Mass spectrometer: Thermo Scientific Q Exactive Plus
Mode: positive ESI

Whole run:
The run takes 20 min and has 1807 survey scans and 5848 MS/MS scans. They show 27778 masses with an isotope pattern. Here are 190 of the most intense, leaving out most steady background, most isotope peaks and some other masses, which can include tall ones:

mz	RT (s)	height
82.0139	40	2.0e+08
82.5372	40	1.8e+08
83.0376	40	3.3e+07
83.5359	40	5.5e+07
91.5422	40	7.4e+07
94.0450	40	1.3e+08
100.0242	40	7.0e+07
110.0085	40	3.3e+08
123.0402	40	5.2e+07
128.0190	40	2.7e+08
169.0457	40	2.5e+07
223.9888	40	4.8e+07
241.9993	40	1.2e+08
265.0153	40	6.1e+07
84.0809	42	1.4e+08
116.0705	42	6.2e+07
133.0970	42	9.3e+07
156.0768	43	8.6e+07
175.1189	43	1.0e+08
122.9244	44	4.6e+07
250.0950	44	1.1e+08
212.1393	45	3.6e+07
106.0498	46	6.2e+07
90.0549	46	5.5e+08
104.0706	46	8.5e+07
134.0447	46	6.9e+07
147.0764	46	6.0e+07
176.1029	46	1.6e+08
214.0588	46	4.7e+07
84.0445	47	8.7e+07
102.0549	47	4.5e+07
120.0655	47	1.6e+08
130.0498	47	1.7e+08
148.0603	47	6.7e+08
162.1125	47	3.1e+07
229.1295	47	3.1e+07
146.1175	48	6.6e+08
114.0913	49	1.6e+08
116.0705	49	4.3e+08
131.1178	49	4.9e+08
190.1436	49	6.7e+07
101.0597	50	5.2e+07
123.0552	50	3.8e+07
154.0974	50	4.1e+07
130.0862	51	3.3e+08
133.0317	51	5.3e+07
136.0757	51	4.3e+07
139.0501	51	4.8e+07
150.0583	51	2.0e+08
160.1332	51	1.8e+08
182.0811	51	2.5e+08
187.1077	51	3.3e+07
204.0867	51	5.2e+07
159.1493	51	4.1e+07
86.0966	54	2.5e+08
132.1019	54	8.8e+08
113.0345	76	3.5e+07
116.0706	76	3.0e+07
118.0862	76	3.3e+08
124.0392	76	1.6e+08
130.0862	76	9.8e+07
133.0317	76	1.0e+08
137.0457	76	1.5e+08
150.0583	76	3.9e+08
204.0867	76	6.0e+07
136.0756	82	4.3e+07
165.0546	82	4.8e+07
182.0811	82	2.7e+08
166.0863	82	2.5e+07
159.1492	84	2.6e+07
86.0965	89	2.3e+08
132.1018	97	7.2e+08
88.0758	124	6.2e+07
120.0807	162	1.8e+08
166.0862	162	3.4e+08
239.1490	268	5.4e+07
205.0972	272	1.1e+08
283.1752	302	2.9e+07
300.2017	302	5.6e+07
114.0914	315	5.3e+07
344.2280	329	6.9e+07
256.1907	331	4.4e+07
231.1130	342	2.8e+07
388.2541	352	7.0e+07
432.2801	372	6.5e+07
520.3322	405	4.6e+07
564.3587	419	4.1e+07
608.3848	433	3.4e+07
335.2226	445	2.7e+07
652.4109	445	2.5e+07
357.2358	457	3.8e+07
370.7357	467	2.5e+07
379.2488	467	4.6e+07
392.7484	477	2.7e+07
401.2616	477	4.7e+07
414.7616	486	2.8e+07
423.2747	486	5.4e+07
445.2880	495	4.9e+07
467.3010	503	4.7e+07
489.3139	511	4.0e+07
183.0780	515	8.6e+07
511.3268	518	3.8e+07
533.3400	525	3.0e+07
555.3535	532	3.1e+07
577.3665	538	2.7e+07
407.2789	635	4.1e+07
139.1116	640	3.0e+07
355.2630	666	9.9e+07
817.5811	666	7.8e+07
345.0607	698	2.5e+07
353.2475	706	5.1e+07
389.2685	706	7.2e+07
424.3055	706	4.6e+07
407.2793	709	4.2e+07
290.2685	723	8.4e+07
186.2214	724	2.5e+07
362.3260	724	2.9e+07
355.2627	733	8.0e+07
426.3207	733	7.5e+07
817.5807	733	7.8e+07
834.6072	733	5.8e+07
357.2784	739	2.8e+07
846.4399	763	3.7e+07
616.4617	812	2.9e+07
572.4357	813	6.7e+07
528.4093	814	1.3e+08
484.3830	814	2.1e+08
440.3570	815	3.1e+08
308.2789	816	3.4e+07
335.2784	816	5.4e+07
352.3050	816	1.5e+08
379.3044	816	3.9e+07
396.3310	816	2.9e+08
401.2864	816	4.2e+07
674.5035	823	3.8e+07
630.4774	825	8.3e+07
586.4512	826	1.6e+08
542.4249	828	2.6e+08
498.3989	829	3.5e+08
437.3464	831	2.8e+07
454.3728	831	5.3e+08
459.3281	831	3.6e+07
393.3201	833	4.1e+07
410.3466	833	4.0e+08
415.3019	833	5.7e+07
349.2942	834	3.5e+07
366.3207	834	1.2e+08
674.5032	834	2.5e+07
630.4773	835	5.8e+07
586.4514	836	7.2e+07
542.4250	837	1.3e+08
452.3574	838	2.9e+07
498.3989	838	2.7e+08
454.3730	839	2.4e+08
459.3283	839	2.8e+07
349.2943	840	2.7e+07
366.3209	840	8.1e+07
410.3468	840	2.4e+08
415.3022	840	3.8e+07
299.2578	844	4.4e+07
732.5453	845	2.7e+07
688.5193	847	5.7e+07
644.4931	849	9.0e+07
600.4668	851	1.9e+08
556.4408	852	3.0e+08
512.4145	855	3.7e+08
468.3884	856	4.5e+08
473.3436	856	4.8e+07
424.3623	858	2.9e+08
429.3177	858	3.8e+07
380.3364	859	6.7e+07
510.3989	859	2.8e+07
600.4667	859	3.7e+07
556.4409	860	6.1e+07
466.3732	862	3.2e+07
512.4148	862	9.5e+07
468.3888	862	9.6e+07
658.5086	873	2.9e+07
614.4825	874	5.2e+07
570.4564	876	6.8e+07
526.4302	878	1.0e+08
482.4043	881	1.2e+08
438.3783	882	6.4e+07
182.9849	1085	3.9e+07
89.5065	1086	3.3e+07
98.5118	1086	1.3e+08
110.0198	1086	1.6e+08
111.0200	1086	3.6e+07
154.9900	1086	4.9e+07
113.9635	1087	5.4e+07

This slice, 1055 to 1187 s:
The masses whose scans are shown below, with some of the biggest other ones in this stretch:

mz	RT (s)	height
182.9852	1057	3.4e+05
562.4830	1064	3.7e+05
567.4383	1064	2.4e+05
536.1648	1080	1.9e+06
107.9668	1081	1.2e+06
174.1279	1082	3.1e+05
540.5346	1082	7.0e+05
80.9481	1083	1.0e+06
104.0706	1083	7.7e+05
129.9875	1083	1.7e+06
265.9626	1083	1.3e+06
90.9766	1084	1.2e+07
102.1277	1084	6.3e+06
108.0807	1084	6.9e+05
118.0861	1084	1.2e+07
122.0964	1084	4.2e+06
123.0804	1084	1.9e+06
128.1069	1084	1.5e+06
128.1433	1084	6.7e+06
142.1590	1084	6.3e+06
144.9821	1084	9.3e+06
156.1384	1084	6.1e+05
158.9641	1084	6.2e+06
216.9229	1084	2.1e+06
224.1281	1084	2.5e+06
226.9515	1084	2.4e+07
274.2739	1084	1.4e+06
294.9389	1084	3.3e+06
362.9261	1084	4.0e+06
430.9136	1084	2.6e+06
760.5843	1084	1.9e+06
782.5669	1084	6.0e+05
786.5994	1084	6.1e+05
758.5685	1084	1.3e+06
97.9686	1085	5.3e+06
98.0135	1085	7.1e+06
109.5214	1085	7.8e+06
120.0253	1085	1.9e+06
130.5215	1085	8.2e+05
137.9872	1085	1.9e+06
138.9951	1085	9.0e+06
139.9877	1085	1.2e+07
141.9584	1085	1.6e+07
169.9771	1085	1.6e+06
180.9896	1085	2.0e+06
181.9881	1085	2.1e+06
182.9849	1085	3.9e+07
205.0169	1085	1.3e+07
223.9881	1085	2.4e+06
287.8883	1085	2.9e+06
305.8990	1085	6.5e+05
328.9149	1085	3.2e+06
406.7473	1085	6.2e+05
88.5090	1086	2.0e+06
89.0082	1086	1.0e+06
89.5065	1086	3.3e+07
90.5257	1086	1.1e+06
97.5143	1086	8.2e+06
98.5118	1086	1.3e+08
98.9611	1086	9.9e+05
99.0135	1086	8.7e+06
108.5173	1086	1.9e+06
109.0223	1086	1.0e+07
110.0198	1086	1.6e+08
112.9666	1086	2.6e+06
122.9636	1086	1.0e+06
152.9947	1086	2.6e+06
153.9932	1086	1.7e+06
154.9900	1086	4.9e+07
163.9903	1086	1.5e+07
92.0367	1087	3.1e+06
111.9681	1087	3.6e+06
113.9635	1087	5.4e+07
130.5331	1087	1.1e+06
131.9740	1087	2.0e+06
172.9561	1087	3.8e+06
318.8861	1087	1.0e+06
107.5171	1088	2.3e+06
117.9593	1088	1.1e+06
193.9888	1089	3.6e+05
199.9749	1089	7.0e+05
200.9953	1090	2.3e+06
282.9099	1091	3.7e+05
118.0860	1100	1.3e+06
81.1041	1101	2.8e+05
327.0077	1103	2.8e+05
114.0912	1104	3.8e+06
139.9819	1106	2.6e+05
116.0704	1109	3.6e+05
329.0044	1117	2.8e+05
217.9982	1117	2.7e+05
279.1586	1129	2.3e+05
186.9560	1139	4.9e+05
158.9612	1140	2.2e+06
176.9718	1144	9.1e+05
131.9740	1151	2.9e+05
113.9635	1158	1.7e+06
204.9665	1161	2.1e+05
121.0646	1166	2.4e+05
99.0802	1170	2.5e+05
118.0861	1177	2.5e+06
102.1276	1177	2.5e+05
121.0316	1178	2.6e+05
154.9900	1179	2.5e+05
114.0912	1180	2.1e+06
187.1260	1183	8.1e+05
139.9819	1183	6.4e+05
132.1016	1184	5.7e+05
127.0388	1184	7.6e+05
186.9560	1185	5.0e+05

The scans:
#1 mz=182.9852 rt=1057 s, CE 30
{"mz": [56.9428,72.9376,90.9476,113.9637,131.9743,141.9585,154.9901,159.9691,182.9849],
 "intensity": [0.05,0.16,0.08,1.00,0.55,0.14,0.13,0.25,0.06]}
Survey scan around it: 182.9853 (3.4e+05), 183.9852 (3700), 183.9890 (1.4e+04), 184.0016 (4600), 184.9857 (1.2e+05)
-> Likely inorganic or metal-containing ion. Estimated probability 0.80.

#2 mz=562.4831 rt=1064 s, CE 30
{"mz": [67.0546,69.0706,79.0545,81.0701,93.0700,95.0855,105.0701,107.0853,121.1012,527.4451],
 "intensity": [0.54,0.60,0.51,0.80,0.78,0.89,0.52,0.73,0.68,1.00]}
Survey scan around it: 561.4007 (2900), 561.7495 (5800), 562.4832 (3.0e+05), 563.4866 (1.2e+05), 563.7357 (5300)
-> Tentative composition C35H64NO4+. Estimated probability 0.78.
Peak assignments:
67.0546 = C5H7+
69.0706 = C5H9+
79.0545 = C6H7+
81.0701 = C6H9+
93.0700 = C7H9+
95.0855 = C7H11+
105.0701 = C8H9+
107.0853 = C8H11+
121.1012 = C9H13+
527.4451 = C35H59O3+

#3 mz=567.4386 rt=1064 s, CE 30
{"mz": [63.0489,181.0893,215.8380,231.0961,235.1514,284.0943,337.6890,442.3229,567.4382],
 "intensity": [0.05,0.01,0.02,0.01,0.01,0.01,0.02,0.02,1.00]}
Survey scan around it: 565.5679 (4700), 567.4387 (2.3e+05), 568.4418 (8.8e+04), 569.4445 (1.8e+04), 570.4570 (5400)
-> Tentative composition C35H60NaO4+. Another ion of the same compound would help confirm this.

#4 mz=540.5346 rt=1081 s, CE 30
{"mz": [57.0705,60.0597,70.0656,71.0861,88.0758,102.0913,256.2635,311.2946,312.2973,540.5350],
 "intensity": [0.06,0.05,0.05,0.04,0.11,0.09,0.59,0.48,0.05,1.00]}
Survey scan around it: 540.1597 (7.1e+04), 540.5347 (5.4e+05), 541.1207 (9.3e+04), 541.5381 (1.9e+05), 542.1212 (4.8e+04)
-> The ion is C34H70NO3+. Estimated probability 0.98.
Peak assignments:
57.0705 = C4H9+
70.0656 = C4H8N+
71.0861 = C5H11+
88.0758 = C4H10NO+
102.0913 = C5H12NO+
256.2635 = C16H34NO+
311.2946 = C20H39O2+
540.5350 = C34H70NO3+ (precursor)
Ranked candidates for C34H69NO3 [M+H]+:
2-[dodecyl(2-hydroxyethyl)amino]ethyl octadecanoate, CCCCCCCCCCCCCCCCCC(=O)OCCN(CCO)CCCCCCCCCCCC, p=0.14
not listed, p=0.86

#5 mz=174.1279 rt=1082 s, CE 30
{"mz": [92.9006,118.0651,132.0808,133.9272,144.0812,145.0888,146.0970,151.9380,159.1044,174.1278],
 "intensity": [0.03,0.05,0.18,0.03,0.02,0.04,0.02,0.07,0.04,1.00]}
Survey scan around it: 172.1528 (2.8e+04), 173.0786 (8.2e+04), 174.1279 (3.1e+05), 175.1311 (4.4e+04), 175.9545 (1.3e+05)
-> [M+H]+ of C12H15N; a weak lead is 2,2,4-Trimethyl-1,2-dihydroquinoline, CC1=CC(C)(C)Nc2ccccc21 or something close to it. Estimated probability 0.61.
Peak assignments:
118.0651 = C8H8N+
132.0808 = C9H10N+
144.0812 = C10H10N+
145.0888 = C10H11N+•
146.0970 = C10H12N+
159.1044 = C11H13N+•
174.1278 = C12H16N+ (precursor)
Ranked candidates for C12H15N [M+H]+:
2,2,4-Trimethyl-1,2-dihydroquinoline, CC1=CC(C)(C)Nc2ccccc21, p=0.43
not listed, p=0.57

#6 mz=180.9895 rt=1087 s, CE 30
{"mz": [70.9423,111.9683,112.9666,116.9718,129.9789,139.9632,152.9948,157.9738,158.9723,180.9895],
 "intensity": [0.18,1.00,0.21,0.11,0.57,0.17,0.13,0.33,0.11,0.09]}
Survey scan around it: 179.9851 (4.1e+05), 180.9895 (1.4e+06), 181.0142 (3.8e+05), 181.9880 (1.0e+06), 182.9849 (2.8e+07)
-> Likely inorganic or metal-containing ion. Estimated probability 0.80.

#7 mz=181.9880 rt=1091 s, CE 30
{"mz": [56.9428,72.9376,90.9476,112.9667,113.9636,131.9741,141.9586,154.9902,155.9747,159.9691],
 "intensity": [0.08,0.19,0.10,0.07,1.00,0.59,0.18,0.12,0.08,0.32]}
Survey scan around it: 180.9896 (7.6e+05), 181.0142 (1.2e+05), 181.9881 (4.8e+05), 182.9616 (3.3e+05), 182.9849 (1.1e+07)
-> Likely inorganic or metal-containing ion. Estimated probability 0.80.

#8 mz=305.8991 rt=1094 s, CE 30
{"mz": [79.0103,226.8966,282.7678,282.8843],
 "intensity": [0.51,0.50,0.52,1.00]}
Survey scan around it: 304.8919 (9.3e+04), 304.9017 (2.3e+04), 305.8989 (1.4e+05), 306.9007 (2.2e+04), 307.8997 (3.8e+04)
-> Likely inorganic or metal-containing ion. Estimated probability 0.65.

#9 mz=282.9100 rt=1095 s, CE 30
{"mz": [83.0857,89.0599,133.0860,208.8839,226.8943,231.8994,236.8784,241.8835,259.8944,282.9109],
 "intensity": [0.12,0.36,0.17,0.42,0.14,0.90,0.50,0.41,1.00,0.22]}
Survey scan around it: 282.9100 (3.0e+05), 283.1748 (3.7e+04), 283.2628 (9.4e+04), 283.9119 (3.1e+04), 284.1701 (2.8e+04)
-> Likely inorganic or metal-containing ion. Estimated probability 0.80.

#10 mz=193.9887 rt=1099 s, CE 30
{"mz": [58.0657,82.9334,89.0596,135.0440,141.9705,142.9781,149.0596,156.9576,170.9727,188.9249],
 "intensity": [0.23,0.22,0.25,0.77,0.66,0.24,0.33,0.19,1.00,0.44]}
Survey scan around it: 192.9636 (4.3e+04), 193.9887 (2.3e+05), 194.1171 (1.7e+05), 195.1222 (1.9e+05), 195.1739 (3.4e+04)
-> Likely inorganic or metal-containing ion. Estimated probability 0.80.

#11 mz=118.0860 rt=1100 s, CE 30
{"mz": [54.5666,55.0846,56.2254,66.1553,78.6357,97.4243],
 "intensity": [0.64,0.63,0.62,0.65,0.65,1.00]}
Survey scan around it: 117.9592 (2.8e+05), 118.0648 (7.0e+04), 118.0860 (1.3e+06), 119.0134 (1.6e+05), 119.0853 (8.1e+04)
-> The ion is C5H12NO2+. This scan alone may not settle the call. Some main peaks are unassigned, so the spectrum may be mixed.

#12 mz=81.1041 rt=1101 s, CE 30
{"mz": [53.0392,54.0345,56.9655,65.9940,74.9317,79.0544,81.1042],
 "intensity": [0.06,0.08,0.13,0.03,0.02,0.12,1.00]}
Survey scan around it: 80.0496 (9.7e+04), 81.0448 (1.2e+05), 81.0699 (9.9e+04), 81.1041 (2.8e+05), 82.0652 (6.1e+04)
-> No annotation.

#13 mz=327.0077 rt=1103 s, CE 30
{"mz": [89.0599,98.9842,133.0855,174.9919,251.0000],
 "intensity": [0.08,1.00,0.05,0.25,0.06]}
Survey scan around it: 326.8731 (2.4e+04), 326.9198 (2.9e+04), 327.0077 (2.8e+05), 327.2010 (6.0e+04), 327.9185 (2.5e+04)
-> Tentative composition C9H19Cl3O4P+. Estimated probability 0.80.
Ranked candidates for C9H18Cl3O4P [M+H]+:
Tris(2-chloropropyl) phosphate, CC(Cl)COP(=O)(OCC(C)Cl)OCC(C)Cl, p=0.19
Tris(1-chloro-2-propyl)phosphate, CC(CCl)OP(=O)(OC(C)CCl)OC(C)CCl, p=0.17
bis(1-chloropropan-2-yl) 2-chloropropyl phosphate, CC(Cl)COP(=O)(OC(C)CCl)OC(C)CCl, p=0.06
1-chloropropan-2-yl bis(2-chloropropyl) phosphate, CC(Cl)COP(=O)(OCC(C)Cl)OC(C)CCl, p=0.04
Tris(3-chloropropyl) phosphate, O=P(OCCCCl)(OCCCCl)OCCCCl, p=0.04
not listed, p=0.50

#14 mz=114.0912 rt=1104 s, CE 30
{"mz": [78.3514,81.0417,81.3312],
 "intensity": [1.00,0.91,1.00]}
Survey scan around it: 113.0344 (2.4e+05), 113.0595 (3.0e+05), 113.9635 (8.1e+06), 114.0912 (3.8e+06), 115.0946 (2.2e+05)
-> Tentative composition C6H12NO+. Another ion of the same compound would help confirm this. Some main peaks are unassigned, so the spectrum may be mixed. The spectrum may be mixed.

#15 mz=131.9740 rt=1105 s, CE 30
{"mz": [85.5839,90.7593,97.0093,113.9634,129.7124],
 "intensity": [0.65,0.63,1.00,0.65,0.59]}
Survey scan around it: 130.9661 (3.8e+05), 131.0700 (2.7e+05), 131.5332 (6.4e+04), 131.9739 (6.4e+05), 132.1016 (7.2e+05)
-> Likely inorganic or metal-containing ion. This scan alone may not settle the call. Estimated probability 0.78. The spectrum may be mixed.

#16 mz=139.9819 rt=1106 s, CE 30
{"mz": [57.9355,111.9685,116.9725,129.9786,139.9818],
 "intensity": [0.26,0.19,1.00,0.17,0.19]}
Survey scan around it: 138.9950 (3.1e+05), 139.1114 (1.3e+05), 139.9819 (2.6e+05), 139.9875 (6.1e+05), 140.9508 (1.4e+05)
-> Likely inorganic or metal-containing ion. Estimated probability 0.80. The spectrum may be mixed.

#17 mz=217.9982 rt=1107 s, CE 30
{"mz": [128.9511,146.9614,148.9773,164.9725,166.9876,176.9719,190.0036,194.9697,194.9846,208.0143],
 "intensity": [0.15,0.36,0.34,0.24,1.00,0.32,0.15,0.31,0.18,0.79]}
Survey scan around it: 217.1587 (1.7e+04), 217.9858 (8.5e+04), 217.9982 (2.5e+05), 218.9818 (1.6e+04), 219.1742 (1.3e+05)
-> Likely inorganic or metal-containing ion. Estimated probability 0.80.

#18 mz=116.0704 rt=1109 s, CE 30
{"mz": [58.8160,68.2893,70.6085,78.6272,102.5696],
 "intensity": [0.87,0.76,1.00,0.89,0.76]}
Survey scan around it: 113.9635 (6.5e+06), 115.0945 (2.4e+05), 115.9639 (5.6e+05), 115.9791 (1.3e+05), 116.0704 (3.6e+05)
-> Tentative composition C5H10NO2+. This scan alone may not settle the call. Some main peaks are unassigned, so the spectrum may be mixed. The spectrum may be mixed.

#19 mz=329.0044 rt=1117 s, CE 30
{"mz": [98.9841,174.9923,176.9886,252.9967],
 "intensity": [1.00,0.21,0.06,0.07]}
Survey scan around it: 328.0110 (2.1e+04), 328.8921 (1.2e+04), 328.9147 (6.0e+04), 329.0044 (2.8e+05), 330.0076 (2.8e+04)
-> Ion C10H14KN2O4S2+, likely [M+K]+ of C10H14N2O4S2; structure open. Estimated probability 1.00.
Peak assignments:
98.9841 = C2H4KO2+
176.9886 = C6H6KN2S+

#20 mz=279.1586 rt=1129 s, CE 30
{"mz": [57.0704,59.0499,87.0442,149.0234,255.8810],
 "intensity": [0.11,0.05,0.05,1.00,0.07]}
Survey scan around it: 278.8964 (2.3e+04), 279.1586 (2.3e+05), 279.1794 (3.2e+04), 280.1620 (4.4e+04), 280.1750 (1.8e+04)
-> Ion C16H23O4+, likely [M+H]+ of C16H22O4; structure open. Estimated probability 0.97. Class: Benzene and substituted derivatives.
Peak assignments:
57.0704 = C4H9+
59.0499 = C3H7O+
87.0442 = C4H7O2+
149.0234 = C8H5O3+

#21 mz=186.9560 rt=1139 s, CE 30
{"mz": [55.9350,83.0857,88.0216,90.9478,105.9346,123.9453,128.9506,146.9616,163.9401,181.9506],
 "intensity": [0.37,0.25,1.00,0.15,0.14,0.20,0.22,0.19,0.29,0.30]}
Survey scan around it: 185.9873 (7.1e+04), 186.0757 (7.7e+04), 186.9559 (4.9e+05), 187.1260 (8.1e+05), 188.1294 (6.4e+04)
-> Likely inorganic or metal-containing ion. Estimated probability 0.80. The spectrum may be mixed.

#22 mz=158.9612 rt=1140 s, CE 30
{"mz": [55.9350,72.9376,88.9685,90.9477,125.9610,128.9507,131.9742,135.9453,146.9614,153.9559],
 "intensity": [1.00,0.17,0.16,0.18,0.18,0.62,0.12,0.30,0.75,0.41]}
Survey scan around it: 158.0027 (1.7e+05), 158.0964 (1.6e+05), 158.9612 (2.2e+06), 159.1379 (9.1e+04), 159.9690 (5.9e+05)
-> Likely inorganic or metal-containing ion. Estimated probability 0.80.

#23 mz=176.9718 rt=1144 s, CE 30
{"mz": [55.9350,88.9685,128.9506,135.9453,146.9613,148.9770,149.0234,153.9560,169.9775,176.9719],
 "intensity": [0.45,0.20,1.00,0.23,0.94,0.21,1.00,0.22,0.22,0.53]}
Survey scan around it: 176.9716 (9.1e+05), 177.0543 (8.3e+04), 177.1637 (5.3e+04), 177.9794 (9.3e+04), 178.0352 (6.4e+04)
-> Likely inorganic or metal-containing ion. Estimated probability 0.80.

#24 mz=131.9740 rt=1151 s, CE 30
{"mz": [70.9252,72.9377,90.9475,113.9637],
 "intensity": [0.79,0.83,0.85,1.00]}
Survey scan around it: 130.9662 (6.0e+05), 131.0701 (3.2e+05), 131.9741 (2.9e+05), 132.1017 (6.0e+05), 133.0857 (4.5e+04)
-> Likely inorganic or metal-containing ion. Estimated probability 0.65. The spectrum may be mixed.

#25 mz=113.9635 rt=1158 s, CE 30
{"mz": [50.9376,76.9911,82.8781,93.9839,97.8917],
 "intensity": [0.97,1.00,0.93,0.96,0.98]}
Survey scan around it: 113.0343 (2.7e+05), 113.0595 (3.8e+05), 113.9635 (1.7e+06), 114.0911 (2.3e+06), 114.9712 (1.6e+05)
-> Likely inorganic or metal-containing ion. Estimated probability 0.65. The spectrum may be mixed.

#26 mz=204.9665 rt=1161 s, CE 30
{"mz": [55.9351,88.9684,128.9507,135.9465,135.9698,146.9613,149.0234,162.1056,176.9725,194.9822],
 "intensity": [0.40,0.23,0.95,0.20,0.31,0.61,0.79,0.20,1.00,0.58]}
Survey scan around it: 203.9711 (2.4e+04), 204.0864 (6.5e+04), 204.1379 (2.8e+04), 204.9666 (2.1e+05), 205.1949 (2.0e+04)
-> Likely inorganic or metal-containing ion. This scan alone may not settle the call. Estimated probability 0.78.

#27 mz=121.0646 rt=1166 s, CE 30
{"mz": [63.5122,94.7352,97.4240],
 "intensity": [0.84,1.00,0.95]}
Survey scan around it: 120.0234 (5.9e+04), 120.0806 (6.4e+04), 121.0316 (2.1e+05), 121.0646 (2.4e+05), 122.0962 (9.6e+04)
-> Tentative composition C8H9O+. May be an in-source fragment. Some main peaks are unassigned, so the spectrum may be mixed. The spectrum may be mixed.

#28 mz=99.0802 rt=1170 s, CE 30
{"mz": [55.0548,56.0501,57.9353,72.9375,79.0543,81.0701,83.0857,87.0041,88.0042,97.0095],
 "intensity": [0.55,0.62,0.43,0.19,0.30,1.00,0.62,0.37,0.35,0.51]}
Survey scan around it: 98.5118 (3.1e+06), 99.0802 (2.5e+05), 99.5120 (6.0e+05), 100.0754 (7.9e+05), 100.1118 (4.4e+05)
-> Ion C6H11O+, likely [M+H]+ of C6H10O; structure open. The spectrum may be mixed.

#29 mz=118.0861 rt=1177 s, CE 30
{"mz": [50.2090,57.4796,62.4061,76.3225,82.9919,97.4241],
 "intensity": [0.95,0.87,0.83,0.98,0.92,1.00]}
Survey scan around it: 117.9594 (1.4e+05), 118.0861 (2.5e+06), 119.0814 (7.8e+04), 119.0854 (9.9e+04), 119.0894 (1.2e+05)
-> Tentative composition C5H12NO2+. This scan alone may not settle the call. Some main peaks are unassigned, so the spectrum may be mixed.

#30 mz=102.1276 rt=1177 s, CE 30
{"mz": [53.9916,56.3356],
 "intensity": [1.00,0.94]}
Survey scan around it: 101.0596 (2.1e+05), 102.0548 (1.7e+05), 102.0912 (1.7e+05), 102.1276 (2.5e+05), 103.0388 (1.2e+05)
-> Tentative composition C6H16N+. This scan alone may not settle the call. Some main peaks are unassigned, so the spectrum may be mixed. The spectrum may be mixed.

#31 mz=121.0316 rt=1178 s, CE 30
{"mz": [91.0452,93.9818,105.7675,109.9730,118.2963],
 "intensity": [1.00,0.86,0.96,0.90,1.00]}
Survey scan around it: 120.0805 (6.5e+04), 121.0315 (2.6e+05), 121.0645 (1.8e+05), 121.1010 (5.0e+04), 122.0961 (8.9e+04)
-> Tentative composition C4H9O2S+. Some main peaks are unassigned, so the spectrum may be mixed. The spectrum may be mixed.

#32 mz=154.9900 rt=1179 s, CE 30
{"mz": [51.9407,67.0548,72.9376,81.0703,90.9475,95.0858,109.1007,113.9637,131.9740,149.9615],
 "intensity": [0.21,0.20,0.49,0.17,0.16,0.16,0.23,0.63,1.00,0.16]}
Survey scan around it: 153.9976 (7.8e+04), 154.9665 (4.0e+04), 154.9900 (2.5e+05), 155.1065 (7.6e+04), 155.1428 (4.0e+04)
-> No annotation.

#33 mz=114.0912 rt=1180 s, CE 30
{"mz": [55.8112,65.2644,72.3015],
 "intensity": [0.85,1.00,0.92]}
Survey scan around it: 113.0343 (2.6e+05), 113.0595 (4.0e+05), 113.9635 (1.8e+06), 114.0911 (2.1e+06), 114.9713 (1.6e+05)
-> Tentative composition C6H12NO+. This scan alone may not settle the call. Some main peaks are unassigned, so the spectrum may be mixed.

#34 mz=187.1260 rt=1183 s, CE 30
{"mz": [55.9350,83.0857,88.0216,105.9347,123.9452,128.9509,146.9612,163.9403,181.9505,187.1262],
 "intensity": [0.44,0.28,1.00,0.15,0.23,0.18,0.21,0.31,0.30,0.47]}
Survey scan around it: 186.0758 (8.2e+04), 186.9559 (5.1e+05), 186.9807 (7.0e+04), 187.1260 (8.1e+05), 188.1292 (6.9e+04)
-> The ion is C9H19N2S+. This scan alone may not settle the call. Some main peaks are unassigned, so the spectrum may be mixed.

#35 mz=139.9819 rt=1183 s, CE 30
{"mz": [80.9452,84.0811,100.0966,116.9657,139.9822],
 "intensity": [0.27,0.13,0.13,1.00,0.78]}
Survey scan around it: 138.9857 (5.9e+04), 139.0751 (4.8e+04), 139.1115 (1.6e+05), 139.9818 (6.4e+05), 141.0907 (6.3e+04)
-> Likely inorganic or metal-containing ion. Estimated probability 0.65.

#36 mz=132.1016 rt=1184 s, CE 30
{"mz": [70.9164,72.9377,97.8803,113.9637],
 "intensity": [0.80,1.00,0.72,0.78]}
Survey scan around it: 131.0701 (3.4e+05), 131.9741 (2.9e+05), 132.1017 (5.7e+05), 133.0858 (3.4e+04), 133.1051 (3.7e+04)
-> Tentative composition C6H14NO2+. Some main peaks are unassigned, so the spectrum may be mixed.

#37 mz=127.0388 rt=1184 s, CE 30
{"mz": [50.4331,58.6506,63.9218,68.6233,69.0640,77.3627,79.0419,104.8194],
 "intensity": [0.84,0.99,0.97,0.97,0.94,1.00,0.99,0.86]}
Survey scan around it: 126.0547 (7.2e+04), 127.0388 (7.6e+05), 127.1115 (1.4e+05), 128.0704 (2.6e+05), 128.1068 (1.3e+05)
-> Tentative composition C6H7O3+. Some main peaks are unassigned, so the spectrum may be mixed.

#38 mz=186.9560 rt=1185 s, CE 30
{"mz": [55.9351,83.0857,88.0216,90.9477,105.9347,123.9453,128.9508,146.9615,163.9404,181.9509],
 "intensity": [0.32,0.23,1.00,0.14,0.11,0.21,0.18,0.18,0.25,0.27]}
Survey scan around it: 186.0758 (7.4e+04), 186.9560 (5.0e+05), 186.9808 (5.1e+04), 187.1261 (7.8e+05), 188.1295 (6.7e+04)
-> Likely inorganic or metal-containing ion. Estimated probability 0.80. The spectrum may be mixed.

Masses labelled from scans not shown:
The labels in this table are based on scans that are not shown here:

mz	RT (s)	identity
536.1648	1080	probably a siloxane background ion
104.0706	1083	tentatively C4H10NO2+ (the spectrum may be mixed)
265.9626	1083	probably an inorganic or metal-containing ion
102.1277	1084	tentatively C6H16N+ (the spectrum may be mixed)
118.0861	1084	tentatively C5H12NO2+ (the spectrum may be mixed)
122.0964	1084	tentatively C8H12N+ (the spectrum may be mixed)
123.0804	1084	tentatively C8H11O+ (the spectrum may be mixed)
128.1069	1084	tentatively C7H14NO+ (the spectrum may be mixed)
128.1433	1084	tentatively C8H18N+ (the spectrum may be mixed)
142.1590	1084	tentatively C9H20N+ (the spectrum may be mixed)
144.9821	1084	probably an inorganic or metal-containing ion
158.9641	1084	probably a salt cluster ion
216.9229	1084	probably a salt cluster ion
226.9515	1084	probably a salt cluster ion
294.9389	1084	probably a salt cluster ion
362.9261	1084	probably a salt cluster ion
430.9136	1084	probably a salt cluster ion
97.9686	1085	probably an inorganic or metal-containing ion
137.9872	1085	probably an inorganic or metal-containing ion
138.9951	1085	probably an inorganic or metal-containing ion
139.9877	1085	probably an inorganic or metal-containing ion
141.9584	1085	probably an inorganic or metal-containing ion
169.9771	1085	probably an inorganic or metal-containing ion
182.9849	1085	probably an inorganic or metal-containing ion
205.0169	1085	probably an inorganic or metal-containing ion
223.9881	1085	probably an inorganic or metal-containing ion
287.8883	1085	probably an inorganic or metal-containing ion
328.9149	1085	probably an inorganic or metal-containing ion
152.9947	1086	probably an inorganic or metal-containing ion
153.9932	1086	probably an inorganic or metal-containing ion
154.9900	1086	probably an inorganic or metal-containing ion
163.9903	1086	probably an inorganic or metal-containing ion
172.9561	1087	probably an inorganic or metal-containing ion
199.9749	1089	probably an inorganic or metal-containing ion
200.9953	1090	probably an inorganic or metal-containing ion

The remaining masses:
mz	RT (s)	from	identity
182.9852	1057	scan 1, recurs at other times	probably an inorganic or metal-containing ion (perhaps background, or a peak's tail)
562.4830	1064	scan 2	tentatively C35H64NO4+
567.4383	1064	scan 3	tentatively C35H60NaO4+
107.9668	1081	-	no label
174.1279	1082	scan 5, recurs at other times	tentatively 2,2,4-Trimethyl-1,2-dihydroquinoline or an isomer, C12H15N [M+H]+, usually a lab contaminant (perhaps background, or a peak's tail)
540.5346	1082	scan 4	C34H70NO3+
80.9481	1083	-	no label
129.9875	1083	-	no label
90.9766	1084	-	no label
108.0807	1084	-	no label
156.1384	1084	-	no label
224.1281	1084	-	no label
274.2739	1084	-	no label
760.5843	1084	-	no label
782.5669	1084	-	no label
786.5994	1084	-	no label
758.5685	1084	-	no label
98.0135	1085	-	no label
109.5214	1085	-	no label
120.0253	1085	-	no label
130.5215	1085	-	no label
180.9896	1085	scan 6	probably an inorganic or metal-containing ion
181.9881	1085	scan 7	probably an inorganic or metal-containing ion
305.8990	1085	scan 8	probably an inorganic or metal-containing ion
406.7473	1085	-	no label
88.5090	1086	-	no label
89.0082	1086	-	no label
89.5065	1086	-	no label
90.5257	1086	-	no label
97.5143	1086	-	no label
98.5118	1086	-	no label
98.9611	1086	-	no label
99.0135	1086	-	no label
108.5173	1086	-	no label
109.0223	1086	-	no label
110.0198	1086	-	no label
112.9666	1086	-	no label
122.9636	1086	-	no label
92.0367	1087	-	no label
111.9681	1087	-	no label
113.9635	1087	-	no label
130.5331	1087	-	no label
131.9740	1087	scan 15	probably an inorganic or metal-containing ion
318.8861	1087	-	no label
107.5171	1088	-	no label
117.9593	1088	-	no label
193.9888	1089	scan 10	probably an inorganic or metal-containing ion
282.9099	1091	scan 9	probably an inorganic or metal-containing ion
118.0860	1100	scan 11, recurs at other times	probably C5H12NO2+ (the spectrum may be mixed) (perhaps background, or a peak's tail)
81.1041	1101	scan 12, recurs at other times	no label (perhaps background, or a peak's tail)
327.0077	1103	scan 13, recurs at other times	tentatively C9H19Cl3O4P+ (perhaps background, or a peak's tail)
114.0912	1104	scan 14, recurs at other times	tentatively C6H12NO+ (the spectrum may be mixed) (perhaps background, or a peak's tail)
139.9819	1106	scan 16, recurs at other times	probably an inorganic or metal-containing ion (perhaps background, or a peak's tail)
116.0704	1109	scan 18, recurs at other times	tentatively C5H10NO2+ (the spectrum may be mixed) (perhaps background, or a peak's tail)
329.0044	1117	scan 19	probably C10H14N2O4S2 [M+K]+
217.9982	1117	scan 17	probably an inorganic or metal-containing ion
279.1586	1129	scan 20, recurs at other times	probably C16H22O4 [M+H]+ (perhaps background, or a peak's tail)
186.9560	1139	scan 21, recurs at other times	probably an inorganic or metal-containing ion (perhaps background, or a peak's tail)
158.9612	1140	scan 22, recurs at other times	probably an inorganic or metal-containing ion (perhaps background, or a peak's tail)
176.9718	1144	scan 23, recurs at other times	probably an inorganic or metal-containing ion (perhaps background, or a peak's tail)
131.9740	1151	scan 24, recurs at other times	probably an inorganic or metal-containing ion (perhaps background, or a peak's tail)
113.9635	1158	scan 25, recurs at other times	probably an inorganic or metal-containing ion (perhaps background, or a peak's tail)
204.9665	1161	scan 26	probably an inorganic or metal-containing ion
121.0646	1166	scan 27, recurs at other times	tentatively C8H9O+ (the spectrum may be mixed) (perhaps background, or a peak's tail)
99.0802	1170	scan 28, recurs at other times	probably C6H10O [M+H]+ (the spectrum may be mixed) (perhaps background, or a peak's tail)
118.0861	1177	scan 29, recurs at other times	tentatively C5H12NO2+ (the spectrum may be mixed) (perhaps background, or a peak's tail)
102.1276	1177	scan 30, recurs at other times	tentatively C6H16N+ (the spectrum may be mixed) (perhaps background, or a peak's tail)
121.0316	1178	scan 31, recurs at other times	tentatively C4H9O2S+ (the spectrum may be mixed) (perhaps background, or a peak's tail)
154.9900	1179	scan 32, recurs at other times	no label (perhaps background, or a peak's tail)
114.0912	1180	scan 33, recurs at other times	tentatively C6H12NO+ (the spectrum may be mixed) (perhaps background, or a peak's tail)
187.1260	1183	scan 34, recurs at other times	probably C9H19N2S+ (the spectrum may be mixed) (perhaps background, or a peak's tail)
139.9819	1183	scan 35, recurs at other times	probably an inorganic or metal-containing ion (perhaps background, or a peak's tail)
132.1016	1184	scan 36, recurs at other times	tentatively C6H14NO2+ (the spectrum may be mixed) (perhaps background, or a peak's tail)
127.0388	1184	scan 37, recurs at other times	tentatively C6H7O3+ (the spectrum may be mixed) (perhaps background, or a peak's tail)
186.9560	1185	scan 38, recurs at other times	probably an inorganic or metal-containing ion (perhaps background, or a peak's tail)